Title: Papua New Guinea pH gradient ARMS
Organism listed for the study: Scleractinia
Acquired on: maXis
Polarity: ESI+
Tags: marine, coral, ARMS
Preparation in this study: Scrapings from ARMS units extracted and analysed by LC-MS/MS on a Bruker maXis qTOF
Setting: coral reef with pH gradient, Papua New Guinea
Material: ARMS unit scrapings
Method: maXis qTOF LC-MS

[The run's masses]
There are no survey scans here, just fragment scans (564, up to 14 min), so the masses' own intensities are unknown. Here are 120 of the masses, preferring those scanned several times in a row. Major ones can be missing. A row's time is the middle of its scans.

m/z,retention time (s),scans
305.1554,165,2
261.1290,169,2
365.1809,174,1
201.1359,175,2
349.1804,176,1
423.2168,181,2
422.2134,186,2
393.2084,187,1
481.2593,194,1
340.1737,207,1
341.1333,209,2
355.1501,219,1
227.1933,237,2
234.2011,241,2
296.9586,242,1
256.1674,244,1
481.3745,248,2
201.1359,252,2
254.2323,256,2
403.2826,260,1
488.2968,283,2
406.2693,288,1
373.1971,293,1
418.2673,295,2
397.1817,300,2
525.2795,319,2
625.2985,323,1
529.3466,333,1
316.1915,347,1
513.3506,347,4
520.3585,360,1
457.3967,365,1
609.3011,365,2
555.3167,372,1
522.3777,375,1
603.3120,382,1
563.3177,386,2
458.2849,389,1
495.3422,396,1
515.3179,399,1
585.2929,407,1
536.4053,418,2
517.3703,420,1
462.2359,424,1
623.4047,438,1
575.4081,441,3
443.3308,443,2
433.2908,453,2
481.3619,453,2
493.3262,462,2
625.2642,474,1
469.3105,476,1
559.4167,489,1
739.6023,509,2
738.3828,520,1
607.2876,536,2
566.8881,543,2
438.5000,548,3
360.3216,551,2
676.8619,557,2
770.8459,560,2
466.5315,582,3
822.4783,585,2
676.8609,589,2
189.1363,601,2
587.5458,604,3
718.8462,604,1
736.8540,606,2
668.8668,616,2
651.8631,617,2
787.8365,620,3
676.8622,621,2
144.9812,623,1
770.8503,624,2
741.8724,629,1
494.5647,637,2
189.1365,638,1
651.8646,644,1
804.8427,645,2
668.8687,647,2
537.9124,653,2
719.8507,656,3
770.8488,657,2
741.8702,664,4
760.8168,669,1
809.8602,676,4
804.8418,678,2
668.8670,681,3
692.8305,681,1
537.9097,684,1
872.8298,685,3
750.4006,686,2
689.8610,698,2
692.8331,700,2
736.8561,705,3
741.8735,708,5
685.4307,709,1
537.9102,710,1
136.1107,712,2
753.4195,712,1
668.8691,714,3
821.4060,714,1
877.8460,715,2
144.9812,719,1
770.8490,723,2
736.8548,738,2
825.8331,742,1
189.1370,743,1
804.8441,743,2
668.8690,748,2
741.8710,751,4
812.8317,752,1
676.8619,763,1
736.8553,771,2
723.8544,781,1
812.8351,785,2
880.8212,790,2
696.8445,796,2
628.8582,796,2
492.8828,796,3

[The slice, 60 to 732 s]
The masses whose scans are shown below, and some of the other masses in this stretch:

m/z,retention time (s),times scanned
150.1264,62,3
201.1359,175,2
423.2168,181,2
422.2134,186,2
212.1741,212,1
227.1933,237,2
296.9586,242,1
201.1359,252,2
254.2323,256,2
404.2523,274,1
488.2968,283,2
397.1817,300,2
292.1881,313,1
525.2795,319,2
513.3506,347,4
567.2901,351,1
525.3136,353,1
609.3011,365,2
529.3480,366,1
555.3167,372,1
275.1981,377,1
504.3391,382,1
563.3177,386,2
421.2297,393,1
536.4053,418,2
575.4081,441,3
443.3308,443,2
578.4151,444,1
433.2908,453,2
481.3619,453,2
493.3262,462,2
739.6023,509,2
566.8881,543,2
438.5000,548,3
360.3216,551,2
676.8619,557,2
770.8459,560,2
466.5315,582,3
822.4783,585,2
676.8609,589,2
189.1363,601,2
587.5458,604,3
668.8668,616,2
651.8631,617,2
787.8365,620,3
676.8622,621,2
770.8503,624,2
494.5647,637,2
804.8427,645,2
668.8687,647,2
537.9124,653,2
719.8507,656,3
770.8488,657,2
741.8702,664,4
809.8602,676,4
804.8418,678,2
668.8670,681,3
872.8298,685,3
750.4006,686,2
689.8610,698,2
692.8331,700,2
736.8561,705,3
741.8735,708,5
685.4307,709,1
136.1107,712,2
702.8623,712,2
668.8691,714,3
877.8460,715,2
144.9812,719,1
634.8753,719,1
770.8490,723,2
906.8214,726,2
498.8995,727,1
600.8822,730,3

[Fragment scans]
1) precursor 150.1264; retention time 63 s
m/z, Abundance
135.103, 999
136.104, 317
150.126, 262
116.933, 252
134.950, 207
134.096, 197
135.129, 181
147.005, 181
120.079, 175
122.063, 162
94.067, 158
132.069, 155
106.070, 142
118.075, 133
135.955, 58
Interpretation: Best ion formula, uncertain: C10H16N+. This scan alone may not settle the call.

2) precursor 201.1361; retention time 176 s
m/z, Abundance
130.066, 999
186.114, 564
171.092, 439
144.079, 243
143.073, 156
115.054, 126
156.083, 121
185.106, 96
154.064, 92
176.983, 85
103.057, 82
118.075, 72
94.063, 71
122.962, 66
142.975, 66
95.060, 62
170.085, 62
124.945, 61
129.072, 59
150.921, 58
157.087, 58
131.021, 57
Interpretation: Best ion formula, uncertain: C13H17N2+.
Peak formulas, by exact mass:
- m/z 94.063 C6H8N+
- m/z 95.060 C5H7N2+
- m/z 115.054 C9H7+ loss of C4H10N2
- m/z 130.066 C9H8N+ loss of C4H9N
- m/z 144.079 C10H10N+ loss of C3H7N
- m/z 171.092 C11H11N2+ loss of C2H6
- m/z 185.106 C12H13N2+ loss of CH4

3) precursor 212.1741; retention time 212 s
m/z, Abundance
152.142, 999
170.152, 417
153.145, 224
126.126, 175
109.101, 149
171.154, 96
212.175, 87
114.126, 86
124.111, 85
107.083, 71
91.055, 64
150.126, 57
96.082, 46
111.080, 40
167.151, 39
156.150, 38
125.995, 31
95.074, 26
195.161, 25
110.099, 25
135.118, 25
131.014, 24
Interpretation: C11H22N3O+; most likely C11H21N3O as [M+H]+. No structure assigned.
Chance of each structure for C11H21N3O [M+H]+:
- 6-epi-monanchorin, CCCCCC1OC2CCC1NC(=N)N2, p=41%
- 5-pentyl-9-oxa-2,4-diazabicyclo[4.2.1]non-2-en-3-amine, CCCCCC1N=C(N)NC2CCC1O2, p=13%
- something else, p=46%
Peak formulas, by exact mass:
- m/z 91.055 C7H7+
- m/z 96.082 C6H10N+
- m/z 109.101 C8H13+
- m/z 111.080 C7H11O+
- m/z 114.126 C7H16N+ loss of C4H6N2O
- m/z 124.111 C8H14N+ loss of C3H8N2O
- m/z 126.126 C8H16N+ loss of C3H6N2O
- m/z 150.126 C10H16N+ loss of CH6N2O
- m/z 152.142 C10H18N+ loss of CH4N2O
- m/z 170.152 C10H20NO+ loss of CH2N2
- m/z 212.175 C11H22N3O+ precursor

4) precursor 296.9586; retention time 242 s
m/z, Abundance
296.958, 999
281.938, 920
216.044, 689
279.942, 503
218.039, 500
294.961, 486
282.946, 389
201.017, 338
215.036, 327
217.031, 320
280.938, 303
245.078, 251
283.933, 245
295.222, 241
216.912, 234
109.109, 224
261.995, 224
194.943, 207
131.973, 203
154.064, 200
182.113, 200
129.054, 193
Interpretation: Likely inorganic or metal-containing ion. This scan alone may not settle the call.

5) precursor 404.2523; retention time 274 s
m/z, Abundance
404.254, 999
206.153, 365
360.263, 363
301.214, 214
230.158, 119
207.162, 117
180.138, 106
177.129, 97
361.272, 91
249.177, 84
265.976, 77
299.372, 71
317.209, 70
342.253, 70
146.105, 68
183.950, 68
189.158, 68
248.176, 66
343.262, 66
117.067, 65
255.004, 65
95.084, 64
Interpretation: Best ion formula, uncertain: C22H34N3O4+. This scan alone may not settle the call.
Chance of each structure for C22H33N3O4 [M+H]+:
- Crambescidin acid, CCC1C=CCCC2(CC3CCC4C(C(=O)O)C5(CCCC(C)O5)N=C(N2)N34)O1, p=22%
- something else, p=78%
Peak formulas, by exact mass:
- m/z 95.084 C7H11+
- m/z 180.138 C11H18NO+
- m/z 189.158 C9H21N2O2+
- m/z 206.153 C13H20NO+
- m/z 248.176 C14H22N3O+
- m/z 249.177 C11H25N2O4+
- m/z 317.209 C20H29O3+ loss of C2H5N3O
- m/z 342.253 C21H32N3O+ loss of CH2O3
- m/z 360.263 C21H34N3O2+ loss of CO2
- m/z 404.254 C22H34N3O4+ precursor

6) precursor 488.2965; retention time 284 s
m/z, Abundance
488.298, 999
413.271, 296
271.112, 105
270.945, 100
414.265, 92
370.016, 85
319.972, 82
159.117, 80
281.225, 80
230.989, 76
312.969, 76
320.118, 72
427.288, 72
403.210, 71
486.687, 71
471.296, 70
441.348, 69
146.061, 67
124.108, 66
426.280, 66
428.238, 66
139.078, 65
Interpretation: Best ion formula, uncertain: C26H43NNaO6+. This scan alone may not settle the call.

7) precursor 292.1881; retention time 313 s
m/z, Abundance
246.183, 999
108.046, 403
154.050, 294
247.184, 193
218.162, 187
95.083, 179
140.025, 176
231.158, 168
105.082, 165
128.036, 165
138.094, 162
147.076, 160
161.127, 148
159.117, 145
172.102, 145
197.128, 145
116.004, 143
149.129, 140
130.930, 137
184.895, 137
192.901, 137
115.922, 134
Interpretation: Best ion formula, uncertain: C17H26NO3+. This scan alone may not settle the call. Much of the strong signal is not assigned to this ion.

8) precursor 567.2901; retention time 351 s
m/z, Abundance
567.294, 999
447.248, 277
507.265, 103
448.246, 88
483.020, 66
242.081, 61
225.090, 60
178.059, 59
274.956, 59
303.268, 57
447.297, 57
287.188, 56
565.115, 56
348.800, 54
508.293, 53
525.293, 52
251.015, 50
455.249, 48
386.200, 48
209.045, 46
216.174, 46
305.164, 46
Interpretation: Best ion formula, uncertain: C31H44NaO8+. This scan alone may not settle the call.
Peak formulas, by exact mass:
- m/z 209.045 C10H9O5+
- m/z 287.188 C15H27O5+
- m/z 507.265 C29H40NaO6+ loss of C2H4O2
- m/z 567.294 C31H44NaO8+ precursor

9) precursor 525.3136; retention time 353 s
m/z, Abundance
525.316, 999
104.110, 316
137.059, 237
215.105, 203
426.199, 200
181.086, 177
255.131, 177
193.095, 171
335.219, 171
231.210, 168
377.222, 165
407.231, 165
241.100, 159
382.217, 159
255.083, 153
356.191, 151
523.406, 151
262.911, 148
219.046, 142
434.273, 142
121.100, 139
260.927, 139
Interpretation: Best ion formula, uncertain: C30H46NaO6+. This scan alone may not settle the call.
Peak formulas, by exact mass:
- m/z 137.059 C8H9O2+
- m/z 181.086 C10H13O3+
- m/z 525.316 C30H46NaO6+ precursor

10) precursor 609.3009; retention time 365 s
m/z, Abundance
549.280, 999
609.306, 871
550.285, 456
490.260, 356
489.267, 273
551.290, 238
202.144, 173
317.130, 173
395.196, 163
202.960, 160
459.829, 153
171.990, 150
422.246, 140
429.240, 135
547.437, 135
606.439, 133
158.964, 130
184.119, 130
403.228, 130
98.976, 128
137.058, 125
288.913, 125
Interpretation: Best ion formula, uncertain: C33H46NaO9+. This scan alone may not settle the call.
Peak formulas, by exact mass:
- m/z 429.240 C27H34NaO3+
- m/z 489.267 C31H37O5+
- m/z 549.280 C31H42NaO7+ loss of C2H4O2
- m/z 609.306 C33H46NaO9+ precursor

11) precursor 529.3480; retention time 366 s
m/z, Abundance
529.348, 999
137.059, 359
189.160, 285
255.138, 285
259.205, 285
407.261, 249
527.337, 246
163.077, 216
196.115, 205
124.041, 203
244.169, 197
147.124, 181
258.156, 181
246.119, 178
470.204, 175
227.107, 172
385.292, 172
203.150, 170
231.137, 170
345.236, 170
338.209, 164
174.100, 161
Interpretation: Best ion formula, uncertain: C28H51NO6P+. What was isolated is the M+1 isotope of that ion.

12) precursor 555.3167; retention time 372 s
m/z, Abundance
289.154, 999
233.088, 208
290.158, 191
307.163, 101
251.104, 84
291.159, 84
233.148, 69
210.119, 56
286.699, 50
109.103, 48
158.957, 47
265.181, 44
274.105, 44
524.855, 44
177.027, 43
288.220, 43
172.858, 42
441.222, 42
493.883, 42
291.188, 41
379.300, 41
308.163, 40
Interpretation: Ion formula C24H54NaO8P2+; adduct and structure open. This scan alone may not settle the call.
Peak formulas, by exact mass:
- m/z 109.103 C8H13+
- m/z 177.027 C4H11NaO4P+
- m/z 233.088 C8H19NaO4P+

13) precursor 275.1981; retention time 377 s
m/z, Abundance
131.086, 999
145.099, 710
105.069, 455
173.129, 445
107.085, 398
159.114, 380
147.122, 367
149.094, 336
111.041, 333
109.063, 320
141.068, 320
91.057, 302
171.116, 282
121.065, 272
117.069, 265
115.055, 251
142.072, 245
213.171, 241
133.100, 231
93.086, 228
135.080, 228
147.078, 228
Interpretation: Best ion formula, uncertain: C18H27O2+. Much of the strong signal is not assigned to this ion.

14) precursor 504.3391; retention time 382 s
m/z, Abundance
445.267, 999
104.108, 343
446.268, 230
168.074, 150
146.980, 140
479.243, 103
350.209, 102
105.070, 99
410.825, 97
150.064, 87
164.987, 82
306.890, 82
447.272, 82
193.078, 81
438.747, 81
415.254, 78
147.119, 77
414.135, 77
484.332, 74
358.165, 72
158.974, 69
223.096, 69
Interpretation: Tentatively the lipid LPC O-16:0 (C24H52NO6P, [M+Na]+).
Peak formulas, by exact mass:
- m/z 104.108 C5H14NO+
- m/z 105.070 C8H9+
- m/z 146.980 C2H5NaO4P+
- m/z 415.254 C20H41NaO5P+ loss of C4H11NO
- m/z 445.267 C21H43NaO6P+ loss of C3H9N

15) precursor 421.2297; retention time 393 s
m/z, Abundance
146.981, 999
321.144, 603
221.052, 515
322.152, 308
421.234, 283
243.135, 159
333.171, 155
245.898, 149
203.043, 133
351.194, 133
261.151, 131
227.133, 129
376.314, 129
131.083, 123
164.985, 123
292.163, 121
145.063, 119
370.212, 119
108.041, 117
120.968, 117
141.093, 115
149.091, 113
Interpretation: [M+Na]+ of C18H39O7P; best candidate, uncertain: Tri(butoxyethyl)phosphate, CCCCOCCOP(=O)(OCCOCCCC)OCCOCCCC. Likely class: Organic phosphoric acids and derivatives.
Chance of each structure for C18H39O7P [M+Na]+:
- Tri(butoxyethyl)phosphate, CCCCOCCOP(=O)(OCCOCCCC)OCCOCCCC, p=65%
- something else, p=35%
Peak formulas, by exact mass:
- m/z 120.968 C2H2O4P+
- m/z 146.981 C2H5NaO4P+
- m/z 203.043 C6H13NaO4P+
- m/z 243.135 C9H24O5P+
- m/z 321.144 C12H27NaO6P+
- m/z 421.234 C18H39NaO7P+ precursor

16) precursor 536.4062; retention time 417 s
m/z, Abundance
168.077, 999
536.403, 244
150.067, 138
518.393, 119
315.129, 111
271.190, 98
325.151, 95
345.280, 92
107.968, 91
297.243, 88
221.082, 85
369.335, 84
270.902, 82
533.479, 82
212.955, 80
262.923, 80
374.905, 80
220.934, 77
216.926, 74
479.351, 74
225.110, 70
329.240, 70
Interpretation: Best ion formula, uncertain: C28H59NO6P+.
Chance of each structure for C28H58NO6P [M+H]+:
- CCCCCCCCCCCCCCCCCCOCC(COP(=O)([O-])CC[N+](C)(C)C)OC(C)=O, p=10%
- something else, p=90%
Peak formulas, by exact mass:
- m/z 168.077 C5H15NO3P+
- m/z 297.243 C18H33O3+
- m/z 369.335 C23H45O3+
- m/z 479.351 C25H52O6P+ loss of C3H7N
- m/z 518.393 C28H57NO5P+ loss of H2O
- m/z 536.403 C28H59NO6P+ precursor

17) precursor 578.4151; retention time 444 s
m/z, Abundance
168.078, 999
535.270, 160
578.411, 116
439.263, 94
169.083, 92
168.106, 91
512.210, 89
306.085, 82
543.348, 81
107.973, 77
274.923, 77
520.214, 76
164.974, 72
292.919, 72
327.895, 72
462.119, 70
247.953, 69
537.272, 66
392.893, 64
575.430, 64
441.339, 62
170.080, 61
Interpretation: Best ion formula, uncertain: C30H61NO7P+. This scan alone may not settle the call.
Peak formulas, by exact mass:
- m/z 168.078 C5H15NO3P+
- m/z 441.339 C29H45O3+
- m/z 578.411 C30H61NO7P+ precursor

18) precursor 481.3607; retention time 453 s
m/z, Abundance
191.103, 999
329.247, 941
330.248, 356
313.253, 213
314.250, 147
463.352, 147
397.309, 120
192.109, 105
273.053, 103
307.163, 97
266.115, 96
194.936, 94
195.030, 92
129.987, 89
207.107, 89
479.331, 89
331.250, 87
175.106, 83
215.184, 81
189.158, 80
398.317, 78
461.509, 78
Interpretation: Best ion formula, uncertain: C30H50NaO3+. This scan alone may not settle the call.
Peak formulas, by exact mass:
- m/z 191.103 C10H16NaO2+
- m/z 313.253 C22H33O+
- m/z 463.352 C30H48NaO2+ loss of H2O

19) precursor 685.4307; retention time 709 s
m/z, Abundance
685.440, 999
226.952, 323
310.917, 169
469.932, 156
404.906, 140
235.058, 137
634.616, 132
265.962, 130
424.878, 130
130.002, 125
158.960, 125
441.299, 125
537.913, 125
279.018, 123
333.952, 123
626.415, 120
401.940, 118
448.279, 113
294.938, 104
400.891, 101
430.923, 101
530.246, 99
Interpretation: Best ion formula, uncertain: C42H63NaO4P+. This ion alone may not settle the call. Much of the strong signal is not assigned to this ion.

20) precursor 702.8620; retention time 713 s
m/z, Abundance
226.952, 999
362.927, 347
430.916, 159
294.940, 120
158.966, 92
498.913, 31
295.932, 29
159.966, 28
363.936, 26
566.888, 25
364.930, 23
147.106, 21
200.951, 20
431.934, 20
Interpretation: Likely salt cluster ion. This scan alone may not settle the call.

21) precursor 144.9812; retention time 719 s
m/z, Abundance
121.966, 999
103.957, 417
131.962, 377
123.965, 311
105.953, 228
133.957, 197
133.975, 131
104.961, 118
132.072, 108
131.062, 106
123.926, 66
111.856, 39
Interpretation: Likely inorganic or metal-containing ion.

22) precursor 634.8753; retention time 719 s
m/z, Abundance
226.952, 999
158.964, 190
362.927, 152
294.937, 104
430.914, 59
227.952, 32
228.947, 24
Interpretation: Likely salt cluster ion.

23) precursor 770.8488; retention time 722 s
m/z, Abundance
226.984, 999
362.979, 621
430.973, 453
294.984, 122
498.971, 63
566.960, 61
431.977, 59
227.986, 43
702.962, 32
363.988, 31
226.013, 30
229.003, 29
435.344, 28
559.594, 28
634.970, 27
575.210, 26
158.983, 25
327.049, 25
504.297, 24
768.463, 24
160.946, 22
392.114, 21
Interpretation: Likely salt cluster ion. This scan alone may not settle the call.

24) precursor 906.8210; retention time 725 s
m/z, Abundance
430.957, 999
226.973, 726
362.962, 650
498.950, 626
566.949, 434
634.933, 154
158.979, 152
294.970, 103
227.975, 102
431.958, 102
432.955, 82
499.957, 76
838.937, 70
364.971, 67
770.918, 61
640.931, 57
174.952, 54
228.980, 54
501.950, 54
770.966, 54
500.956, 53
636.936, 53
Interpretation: Likely salt cluster ion. This scan alone may not settle the call.

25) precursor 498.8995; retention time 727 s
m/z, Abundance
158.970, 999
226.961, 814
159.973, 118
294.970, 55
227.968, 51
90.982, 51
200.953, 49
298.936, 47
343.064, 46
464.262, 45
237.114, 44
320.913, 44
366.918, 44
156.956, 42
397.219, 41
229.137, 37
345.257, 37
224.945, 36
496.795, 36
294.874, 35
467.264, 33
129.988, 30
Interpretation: Likely salt cluster ion. This scan alone may not settle the call.

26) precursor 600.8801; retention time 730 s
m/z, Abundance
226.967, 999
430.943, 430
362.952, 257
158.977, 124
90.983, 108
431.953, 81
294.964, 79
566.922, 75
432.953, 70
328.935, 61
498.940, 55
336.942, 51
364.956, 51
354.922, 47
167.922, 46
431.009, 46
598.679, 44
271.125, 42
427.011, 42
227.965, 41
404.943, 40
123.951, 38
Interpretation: Likely inorganic or metal-containing ion.

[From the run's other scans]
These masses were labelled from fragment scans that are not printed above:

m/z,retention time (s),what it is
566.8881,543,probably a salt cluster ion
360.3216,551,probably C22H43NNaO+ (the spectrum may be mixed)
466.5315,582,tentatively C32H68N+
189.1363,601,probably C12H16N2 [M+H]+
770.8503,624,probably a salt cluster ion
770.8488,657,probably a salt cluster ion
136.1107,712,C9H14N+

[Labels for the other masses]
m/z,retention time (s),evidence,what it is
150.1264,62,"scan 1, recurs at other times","tentatively C10H16N+ (perhaps background, or a peak's tail)"
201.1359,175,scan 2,tentatively C13H17N2+
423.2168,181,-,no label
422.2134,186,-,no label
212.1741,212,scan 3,probably C11H21N3O [M+H]+
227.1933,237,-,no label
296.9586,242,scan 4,probably an inorganic or metal-containing ion
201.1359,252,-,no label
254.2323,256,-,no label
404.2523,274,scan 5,tentatively C22H34N3O4+
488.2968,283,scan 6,tentatively C26H43NNaO6+
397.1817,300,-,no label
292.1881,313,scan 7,tentatively C17H26NO3+ (the spectrum may be mixed)
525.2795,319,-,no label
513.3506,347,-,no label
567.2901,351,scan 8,tentatively C31H44NaO8+
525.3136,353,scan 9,tentatively C30H46NaO6+
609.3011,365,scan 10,tentatively C33H46NaO9+
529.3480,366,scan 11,perhaps an isotope peak of C28H51NO6P+
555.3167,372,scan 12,probably C24H54NaO8P2+
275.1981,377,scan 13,tentatively C18H27O2+ (the spectrum may be mixed)
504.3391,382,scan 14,"tentatively LPC O-16:0, C24H52NO6P [M+Na]+"
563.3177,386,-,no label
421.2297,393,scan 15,"tentatively Tri(butoxyethyl)phosphate, C18H39O7P [M+Na]+, usually a lab contaminant"
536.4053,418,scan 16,tentatively C28H59NO6P+
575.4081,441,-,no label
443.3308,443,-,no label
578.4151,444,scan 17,tentatively C30H61NO7P+
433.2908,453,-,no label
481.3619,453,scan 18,tentatively C30H50NaO3+
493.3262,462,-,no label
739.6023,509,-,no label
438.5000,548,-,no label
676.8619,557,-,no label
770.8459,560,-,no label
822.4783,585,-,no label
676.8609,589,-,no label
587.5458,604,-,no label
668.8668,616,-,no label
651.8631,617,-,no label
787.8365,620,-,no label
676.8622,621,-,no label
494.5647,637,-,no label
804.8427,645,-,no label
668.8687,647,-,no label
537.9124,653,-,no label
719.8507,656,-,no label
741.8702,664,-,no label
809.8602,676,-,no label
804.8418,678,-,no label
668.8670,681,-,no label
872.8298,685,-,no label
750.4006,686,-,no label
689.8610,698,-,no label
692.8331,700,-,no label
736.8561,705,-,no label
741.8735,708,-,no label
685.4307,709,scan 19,tentatively C42H63NaO4P+ (the spectrum may be mixed)
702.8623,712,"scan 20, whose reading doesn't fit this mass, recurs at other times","no label (perhaps background, or a peak's tail)"
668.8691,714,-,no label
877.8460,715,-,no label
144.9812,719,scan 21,probably an inorganic or metal-containing ion
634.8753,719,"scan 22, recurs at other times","probably a salt cluster ion (perhaps background, or a peak's tail)"
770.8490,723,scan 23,probably a salt cluster ion
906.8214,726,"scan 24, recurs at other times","probably a salt cluster ion (perhaps background, or a peak's tail)"
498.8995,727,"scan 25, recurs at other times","probably a salt cluster ion (perhaps background, or a peak's tail)"
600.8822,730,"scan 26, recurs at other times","probably an inorganic or metal-containing ion (perhaps background, or a peak's tail)"